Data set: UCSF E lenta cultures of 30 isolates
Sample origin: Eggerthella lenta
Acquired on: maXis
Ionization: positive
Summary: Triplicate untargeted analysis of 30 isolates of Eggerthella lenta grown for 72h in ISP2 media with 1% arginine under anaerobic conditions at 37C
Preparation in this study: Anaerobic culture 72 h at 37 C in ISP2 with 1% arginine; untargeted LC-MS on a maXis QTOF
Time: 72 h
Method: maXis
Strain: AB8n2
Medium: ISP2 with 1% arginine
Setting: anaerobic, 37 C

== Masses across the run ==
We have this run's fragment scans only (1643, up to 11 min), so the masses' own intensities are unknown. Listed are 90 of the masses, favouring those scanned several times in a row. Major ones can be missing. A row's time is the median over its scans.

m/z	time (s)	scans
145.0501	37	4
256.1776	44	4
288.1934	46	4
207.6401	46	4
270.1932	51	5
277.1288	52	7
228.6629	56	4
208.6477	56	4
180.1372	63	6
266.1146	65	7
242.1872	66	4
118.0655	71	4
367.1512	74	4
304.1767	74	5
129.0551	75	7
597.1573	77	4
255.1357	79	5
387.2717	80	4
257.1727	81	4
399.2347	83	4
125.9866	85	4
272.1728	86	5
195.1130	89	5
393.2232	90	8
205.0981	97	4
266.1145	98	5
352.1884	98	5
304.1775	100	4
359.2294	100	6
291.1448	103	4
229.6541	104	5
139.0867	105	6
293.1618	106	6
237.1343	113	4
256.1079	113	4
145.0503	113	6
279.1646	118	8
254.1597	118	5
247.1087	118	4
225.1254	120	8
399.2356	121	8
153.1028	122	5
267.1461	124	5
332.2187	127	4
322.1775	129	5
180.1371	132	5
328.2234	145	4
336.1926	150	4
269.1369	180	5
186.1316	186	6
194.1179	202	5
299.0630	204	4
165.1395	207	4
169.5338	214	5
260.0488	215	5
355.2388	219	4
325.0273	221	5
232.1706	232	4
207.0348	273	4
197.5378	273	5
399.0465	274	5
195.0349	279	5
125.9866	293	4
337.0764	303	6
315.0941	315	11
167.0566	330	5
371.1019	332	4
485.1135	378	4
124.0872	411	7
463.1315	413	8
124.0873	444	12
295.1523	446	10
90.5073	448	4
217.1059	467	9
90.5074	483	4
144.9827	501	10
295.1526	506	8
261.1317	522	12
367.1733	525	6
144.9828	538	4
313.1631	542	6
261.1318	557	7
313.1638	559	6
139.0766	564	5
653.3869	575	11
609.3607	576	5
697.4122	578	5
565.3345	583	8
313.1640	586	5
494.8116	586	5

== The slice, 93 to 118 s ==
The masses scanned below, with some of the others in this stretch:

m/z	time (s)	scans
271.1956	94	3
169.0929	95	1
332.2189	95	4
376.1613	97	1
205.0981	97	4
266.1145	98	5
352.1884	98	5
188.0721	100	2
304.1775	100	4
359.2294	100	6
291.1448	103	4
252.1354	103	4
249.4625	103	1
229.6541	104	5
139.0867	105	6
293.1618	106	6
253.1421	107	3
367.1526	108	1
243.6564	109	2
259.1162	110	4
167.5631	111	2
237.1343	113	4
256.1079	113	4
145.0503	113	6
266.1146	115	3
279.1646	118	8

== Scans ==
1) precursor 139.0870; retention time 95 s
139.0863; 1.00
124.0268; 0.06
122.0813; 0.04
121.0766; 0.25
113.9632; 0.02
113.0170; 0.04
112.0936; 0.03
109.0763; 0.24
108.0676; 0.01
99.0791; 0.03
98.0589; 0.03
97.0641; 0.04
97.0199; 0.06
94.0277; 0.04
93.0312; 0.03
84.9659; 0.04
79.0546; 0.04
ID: Likely formula C7H10N2O ([M+H]+, ion C7H11N2O+).
Peak formulas, by exact mass: m/z 79.0546 C6H7+ (CH4N2O lost); m/z 97.0641 C6H9O+ (CH2N2 lost); m/z 109.0763 C6H9N2+ (CH2O lost); m/z 121.0766 C7H9N2+ (H2O lost); m/z 139.0863 C7H11N2O+ precursor
Candidates for C7H10N2O [M+H]+, with the chance of each: 2-methyl-3,5,7,7a-tetrahydrofuro[3,4-d]pyrimidine, CC1=NC2COCC2=CN1 14%; 2-(6-methylpyrazin-2-yl)ethanol, Cc1cncc(CCO)n1 6%; 4,4a,5,8-tetrahydro-2H-pyrido[2,3-d][1,3]oxazine, C1=CNC2=NCOCC2C1 4%; other 76%

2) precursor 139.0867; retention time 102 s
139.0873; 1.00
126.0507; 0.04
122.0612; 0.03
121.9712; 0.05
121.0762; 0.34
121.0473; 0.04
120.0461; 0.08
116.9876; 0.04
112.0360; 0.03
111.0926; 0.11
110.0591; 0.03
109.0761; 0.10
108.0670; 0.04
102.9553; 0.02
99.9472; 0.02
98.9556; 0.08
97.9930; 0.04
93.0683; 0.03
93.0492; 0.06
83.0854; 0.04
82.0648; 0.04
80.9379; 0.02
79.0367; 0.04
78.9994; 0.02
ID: Likely formula C7H10N2O ([M+H]+, ion C7H11N2O+).
Peak formulas, by exact mass: m/z 82.0648 C5H8N+ (C2H3NO lost); m/z 83.0854 C6H11+ (CN2O lost); m/z 109.0761 C6H9N2+ (CH2O lost); m/z 111.0926 C6H11N2+ (CO lost); m/z 121.0762 C7H9N2+ (H2O lost); m/z 122.0612 C7H8NO+ (NH3 lost); m/z 139.0873 C7H11N2O+ precursor

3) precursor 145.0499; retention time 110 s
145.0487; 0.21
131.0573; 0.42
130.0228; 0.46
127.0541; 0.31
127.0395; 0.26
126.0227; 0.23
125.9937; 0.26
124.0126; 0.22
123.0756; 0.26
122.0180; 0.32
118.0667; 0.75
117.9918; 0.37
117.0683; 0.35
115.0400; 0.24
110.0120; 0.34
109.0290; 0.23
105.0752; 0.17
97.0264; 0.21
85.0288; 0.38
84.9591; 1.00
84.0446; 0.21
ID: Ion formula probably C6H9O4+. Much of the strong signal is not assigned to this ion.

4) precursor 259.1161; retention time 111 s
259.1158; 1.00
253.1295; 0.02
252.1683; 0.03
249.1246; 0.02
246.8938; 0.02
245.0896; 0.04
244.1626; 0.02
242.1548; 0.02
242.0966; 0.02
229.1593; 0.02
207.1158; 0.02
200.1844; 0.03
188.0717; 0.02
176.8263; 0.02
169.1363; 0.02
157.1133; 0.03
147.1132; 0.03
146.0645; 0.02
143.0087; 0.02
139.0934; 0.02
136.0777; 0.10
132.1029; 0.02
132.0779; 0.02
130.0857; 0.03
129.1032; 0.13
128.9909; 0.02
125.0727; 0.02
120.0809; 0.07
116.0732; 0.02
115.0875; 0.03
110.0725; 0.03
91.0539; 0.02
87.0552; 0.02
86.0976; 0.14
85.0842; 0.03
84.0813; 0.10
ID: By mass alone: 129.1032 C6H13N2O+, 120.0809 C8H10N+, 115.0875 C5H11N2O+, 91.0539 C7H7+, 87.0552 C3H7N2O+, 86.0976 C5H12N+, 84.0813 C5H10N+. Possible markers: 120.0809 (phenylalanine immonium), 86.0976 (leucine or isoleucine immonium), 84.0813 (lysine or pipecolate immonium).

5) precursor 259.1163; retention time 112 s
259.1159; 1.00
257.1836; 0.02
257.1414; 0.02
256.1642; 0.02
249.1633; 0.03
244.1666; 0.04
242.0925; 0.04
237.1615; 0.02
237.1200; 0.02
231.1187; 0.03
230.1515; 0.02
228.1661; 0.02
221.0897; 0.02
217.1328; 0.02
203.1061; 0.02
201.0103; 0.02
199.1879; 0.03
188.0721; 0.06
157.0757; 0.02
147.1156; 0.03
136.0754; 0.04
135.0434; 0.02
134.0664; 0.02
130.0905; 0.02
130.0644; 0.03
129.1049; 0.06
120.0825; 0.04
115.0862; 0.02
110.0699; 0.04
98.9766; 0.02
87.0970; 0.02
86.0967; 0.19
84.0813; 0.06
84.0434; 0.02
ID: By mass alone: 115.0862 C5H11N2O+, 86.0967 C5H12N+, 84.0813 C5H10N+. Possible markers: 86.0967 (leucine or isoleucine immonium), 84.0813 (lysine or pipecolate immonium).

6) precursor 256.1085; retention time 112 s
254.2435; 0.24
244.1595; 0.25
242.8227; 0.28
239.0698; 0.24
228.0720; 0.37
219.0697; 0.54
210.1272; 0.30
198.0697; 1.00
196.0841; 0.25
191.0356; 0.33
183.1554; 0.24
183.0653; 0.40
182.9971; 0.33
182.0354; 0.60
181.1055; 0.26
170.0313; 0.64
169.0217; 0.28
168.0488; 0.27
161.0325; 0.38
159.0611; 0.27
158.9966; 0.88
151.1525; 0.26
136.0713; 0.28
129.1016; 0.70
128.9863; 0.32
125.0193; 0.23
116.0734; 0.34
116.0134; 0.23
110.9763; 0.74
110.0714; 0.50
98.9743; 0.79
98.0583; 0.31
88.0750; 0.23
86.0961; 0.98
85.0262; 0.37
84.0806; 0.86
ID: Ion formula probably C14H14N3O2+. Possibly formed in the source. Much of the strong signal is not assigned to this ion.

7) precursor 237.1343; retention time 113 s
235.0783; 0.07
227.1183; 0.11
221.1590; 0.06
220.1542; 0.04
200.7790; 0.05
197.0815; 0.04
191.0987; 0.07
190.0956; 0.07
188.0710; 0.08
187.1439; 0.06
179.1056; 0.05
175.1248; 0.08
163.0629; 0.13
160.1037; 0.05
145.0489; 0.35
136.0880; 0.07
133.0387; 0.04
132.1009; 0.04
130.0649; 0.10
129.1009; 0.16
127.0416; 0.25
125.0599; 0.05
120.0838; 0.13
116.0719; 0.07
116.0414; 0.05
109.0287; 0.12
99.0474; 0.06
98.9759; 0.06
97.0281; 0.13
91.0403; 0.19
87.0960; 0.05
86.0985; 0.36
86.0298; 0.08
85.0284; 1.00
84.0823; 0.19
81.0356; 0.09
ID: By mass alone: 130.0649 C9H8N+.

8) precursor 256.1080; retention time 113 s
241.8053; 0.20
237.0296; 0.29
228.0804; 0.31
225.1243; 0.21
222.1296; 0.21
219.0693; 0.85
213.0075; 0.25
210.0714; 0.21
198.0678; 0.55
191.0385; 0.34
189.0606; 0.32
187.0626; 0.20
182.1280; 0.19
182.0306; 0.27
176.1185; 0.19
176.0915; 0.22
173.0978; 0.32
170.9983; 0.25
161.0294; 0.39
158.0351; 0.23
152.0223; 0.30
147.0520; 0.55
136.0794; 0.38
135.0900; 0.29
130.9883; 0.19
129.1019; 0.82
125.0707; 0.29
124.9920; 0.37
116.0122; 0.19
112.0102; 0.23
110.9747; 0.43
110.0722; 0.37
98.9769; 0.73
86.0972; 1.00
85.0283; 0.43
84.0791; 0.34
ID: Ion formula probably C14H14N3O2+. Possibly formed in the source. Much of the strong signal is not assigned to this ion.

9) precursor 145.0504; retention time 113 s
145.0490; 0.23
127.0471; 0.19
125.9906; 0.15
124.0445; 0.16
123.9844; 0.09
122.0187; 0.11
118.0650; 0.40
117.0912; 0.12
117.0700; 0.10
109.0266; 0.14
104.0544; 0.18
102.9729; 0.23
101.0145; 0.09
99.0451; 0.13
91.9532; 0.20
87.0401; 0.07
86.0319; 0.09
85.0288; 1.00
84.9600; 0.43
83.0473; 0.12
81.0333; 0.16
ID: Ion formula probably C6H9O4+. Much of the strong signal is not assigned to this ion.

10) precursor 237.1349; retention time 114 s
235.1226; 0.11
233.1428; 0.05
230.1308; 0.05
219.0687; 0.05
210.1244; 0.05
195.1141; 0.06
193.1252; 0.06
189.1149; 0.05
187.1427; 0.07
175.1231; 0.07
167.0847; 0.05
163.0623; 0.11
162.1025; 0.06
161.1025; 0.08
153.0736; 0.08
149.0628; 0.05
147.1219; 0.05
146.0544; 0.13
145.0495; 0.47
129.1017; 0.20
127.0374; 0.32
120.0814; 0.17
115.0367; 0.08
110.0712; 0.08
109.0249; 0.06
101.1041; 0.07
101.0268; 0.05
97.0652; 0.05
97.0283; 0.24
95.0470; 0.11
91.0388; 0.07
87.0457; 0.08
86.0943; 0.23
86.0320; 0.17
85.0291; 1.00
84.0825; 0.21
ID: By mass alone: 162.1025 C9H12N3+, 120.0814 C8H10N+, 110.0712 C5H8N3+, 91.0388 C3H7O3+. Possible markers: 120.0814 (phenylalanine immonium).

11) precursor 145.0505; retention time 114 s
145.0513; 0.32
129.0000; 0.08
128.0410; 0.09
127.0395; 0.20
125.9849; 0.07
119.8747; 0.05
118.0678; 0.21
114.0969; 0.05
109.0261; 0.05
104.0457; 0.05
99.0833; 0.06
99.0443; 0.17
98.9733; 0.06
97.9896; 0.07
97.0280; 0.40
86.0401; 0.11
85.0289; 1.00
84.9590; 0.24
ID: Ion formula C6H9O4+; adduct and structure open. This scan alone may not settle the call.
Peak formulas, by exact mass: m/z 85.0289 C4H5O2+ (C2H4O2 lost); m/z 97.0280 C5H5O2+ (CH4O2 lost); m/z 99.0443 C5H7O2+ (CH2O2 lost); m/z 127.0395 C6H7O3+ (H2O lost); m/z 145.0513 C6H9O4+ precursor

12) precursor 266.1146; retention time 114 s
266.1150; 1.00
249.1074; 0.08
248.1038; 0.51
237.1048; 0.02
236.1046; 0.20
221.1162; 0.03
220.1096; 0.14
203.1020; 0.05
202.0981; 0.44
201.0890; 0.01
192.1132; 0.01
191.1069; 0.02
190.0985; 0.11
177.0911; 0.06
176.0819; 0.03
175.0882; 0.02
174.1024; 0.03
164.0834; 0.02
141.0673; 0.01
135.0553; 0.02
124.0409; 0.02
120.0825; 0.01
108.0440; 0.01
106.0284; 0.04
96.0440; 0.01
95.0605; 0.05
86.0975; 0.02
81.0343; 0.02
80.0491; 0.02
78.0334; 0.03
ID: Likely formula C12H15N3O4 ([M+H]+, ion C12H16N3O4+).
Peak formulas, by exact mass: m/z 78.0334 C5H4N+; m/z 95.0605 C5H7N2+; m/z 106.0284 C6H4NO+; m/z 174.1024 C10H12N3+ (C2H4O4 lost); m/z 176.0819 C9H10N3O+ (C3H6O3 lost); m/z 177.0911 C11H13O2+ (CH3N3O2 lost); m/z 190.0985 C10H12N3O+ (C2H4O3 lost); m/z 202.0981 C11H12N3O+ (CH2O2 + H2O lost); m/z 220.1096 C11H14N3O2+ (CH2O2 lost); m/z 236.1046 C11H14N3O3+ (CH2O lost); m/z 248.1038 C12H14N3O3+ (H2O lost); m/z 266.1150 C12H16N3O4+ precursor

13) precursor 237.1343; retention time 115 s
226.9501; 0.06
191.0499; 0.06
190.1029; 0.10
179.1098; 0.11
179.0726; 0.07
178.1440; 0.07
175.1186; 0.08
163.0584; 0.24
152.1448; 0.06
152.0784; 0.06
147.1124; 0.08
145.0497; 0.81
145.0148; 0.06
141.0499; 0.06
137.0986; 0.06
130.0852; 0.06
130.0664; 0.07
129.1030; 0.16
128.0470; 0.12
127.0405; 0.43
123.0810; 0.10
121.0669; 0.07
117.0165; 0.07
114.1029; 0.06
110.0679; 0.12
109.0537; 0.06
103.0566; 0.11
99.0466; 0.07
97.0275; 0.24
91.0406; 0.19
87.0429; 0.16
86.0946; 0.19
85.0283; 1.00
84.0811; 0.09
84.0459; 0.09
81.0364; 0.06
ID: By mass alone: 147.1124 C6H15N2O2+, 130.0664 C9H8N+, 129.1030 C6H13N2O+, 84.0811 C5H10N+.

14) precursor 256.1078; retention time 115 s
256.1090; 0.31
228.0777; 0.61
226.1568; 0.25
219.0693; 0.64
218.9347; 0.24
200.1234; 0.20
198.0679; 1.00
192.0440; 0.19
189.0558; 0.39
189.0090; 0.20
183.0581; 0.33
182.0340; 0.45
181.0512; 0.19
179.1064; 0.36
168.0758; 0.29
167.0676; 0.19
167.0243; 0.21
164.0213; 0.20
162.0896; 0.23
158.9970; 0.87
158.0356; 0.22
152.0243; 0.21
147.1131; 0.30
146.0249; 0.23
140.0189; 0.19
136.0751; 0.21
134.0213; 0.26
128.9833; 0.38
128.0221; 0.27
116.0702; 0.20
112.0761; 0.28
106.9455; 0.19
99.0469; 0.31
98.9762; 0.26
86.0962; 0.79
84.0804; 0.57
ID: By mass alone: 147.1131 C6H15N2O2+, 116.0702 C5H10NO2+, 86.0962 C5H12N+, 84.0804 C5H10N+. Possible markers: 86.0962 (leucine or isoleucine immonium), 84.0804 (lysine or pipecolate immonium).

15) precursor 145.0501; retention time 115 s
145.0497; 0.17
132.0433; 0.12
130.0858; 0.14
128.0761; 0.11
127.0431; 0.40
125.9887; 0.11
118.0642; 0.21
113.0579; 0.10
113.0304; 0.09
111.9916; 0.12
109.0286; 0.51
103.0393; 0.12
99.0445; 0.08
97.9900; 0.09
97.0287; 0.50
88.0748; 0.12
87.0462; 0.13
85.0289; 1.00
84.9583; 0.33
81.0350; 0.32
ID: Ion formula C6H9O4+; adduct and structure open. This scan alone may not settle the call.
Peak formulas, by exact mass: m/z 85.0289 C4H5O2+ (C2H4O2 lost); m/z 97.0287 C5H5O2+ (CH4O2 lost); m/z 99.0445 C5H7O2+ (CH2O2 lost); m/z 103.0393 C4H7O3+ (C2H2O lost); m/z 109.0286 C6H5O2+ (2 H2O lost); m/z 145.0497 C6H9O4+ precursor

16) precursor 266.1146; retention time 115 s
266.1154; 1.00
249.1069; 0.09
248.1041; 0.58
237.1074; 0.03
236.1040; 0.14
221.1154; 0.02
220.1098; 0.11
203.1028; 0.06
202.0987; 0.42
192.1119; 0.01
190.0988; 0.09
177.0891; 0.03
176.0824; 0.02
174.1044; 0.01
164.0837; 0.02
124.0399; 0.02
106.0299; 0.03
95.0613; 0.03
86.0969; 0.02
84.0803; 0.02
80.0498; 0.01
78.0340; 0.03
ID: Likely formula C12H15N3O4 ([M+H]+, ion C12H16N3O4+).
Peak formulas, by exact mass: m/z 78.0340 C5H4N+; m/z 95.0613 C5H7N2+; m/z 106.0299 C6H4NO+; m/z 176.0824 C9H10N3O+ (C3H6O3 lost); m/z 190.0988 C10H12N3O+ (C2H4O3 lost); m/z 202.0987 C11H12N3O+ (CH2O2 + H2O lost); m/z 220.1098 C11H14N3O2+ (CH2O2 lost); m/z 236.1040 C11H14N3O3+ (CH2O lost); m/z 248.1041 C12H14N3O3+ (H2O lost); m/z 266.1154 C12H16N3O4+ precursor

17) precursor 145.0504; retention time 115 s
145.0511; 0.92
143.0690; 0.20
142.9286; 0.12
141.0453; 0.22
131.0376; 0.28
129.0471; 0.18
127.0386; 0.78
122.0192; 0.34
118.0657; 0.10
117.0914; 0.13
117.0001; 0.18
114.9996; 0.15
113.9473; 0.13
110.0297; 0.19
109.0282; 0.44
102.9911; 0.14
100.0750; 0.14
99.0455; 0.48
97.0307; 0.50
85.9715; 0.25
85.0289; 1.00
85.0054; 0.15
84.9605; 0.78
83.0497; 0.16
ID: Ion formula C6H9O4+; adduct and structure open. This scan alone may not settle the call. Much of the strong signal is not assigned to this ion.

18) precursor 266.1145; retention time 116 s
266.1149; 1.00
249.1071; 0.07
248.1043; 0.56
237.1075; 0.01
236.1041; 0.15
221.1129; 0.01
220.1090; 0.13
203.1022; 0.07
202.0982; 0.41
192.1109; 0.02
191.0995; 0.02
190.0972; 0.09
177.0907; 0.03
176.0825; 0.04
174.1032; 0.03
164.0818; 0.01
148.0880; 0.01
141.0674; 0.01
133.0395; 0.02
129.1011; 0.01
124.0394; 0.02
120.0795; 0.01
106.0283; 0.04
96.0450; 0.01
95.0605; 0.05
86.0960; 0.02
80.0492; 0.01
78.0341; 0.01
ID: Likely formula C12H15N3O4 ([M+H]+, ion C12H16N3O4+).
Peak formulas, by exact mass: m/z 95.0605 C5H7N2+; m/z 106.0283 C6H4NO+; m/z 174.1032 C10H12N3+ (C2H4O4 lost); m/z 176.0825 C9H10N3O+ (C3H6O3 lost); m/z 177.0907 C11H13O2+ (CH3N3O2 lost); m/z 190.0972 C10H12N3O+ (C2H4O3 lost); m/z 202.0982 C11H12N3O+ (CH2O2 + H2O lost); m/z 220.1090 C11H14N3O2+ (CH2O2 lost); m/z 236.1041 C11H14N3O3+ (CH2O lost); m/z 248.1043 C12H14N3O3+ (H2O lost); m/z 266.1149 C12H16N3O4+ precursor

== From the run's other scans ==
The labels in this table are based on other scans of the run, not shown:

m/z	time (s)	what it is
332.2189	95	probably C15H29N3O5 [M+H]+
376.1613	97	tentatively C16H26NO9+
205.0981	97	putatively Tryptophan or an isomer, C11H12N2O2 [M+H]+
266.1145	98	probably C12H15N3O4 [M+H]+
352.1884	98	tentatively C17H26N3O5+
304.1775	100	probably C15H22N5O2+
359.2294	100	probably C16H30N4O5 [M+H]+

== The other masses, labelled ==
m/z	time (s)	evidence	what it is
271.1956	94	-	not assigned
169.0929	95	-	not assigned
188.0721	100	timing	probably [M+H-NH3]+ of the molecule that gives 205.0981 (putatively Tryptophan or an isomer)
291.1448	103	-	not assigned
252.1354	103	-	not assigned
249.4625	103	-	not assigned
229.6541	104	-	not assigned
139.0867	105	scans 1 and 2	probably C7H10N2O [M+H]+
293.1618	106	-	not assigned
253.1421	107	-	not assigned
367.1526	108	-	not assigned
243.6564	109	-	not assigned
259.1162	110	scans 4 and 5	not assigned
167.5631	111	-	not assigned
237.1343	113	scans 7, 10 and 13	not assigned
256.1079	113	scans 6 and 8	tentatively C14H14N3O2+ (the spectrum may be mixed)
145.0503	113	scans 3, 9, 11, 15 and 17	tentatively C6H9O4+ (the spectrum may be mixed)
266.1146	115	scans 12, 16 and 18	probably C12H15N3O4 [M+H]+
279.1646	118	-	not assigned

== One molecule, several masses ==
- At 97 s, 2 masses probably come from one molecule, putatively Tryptophan or an isomer (C11H12N2O2): 205.0981 [M+H]+ and 188.0721 [M+H-NH3]+.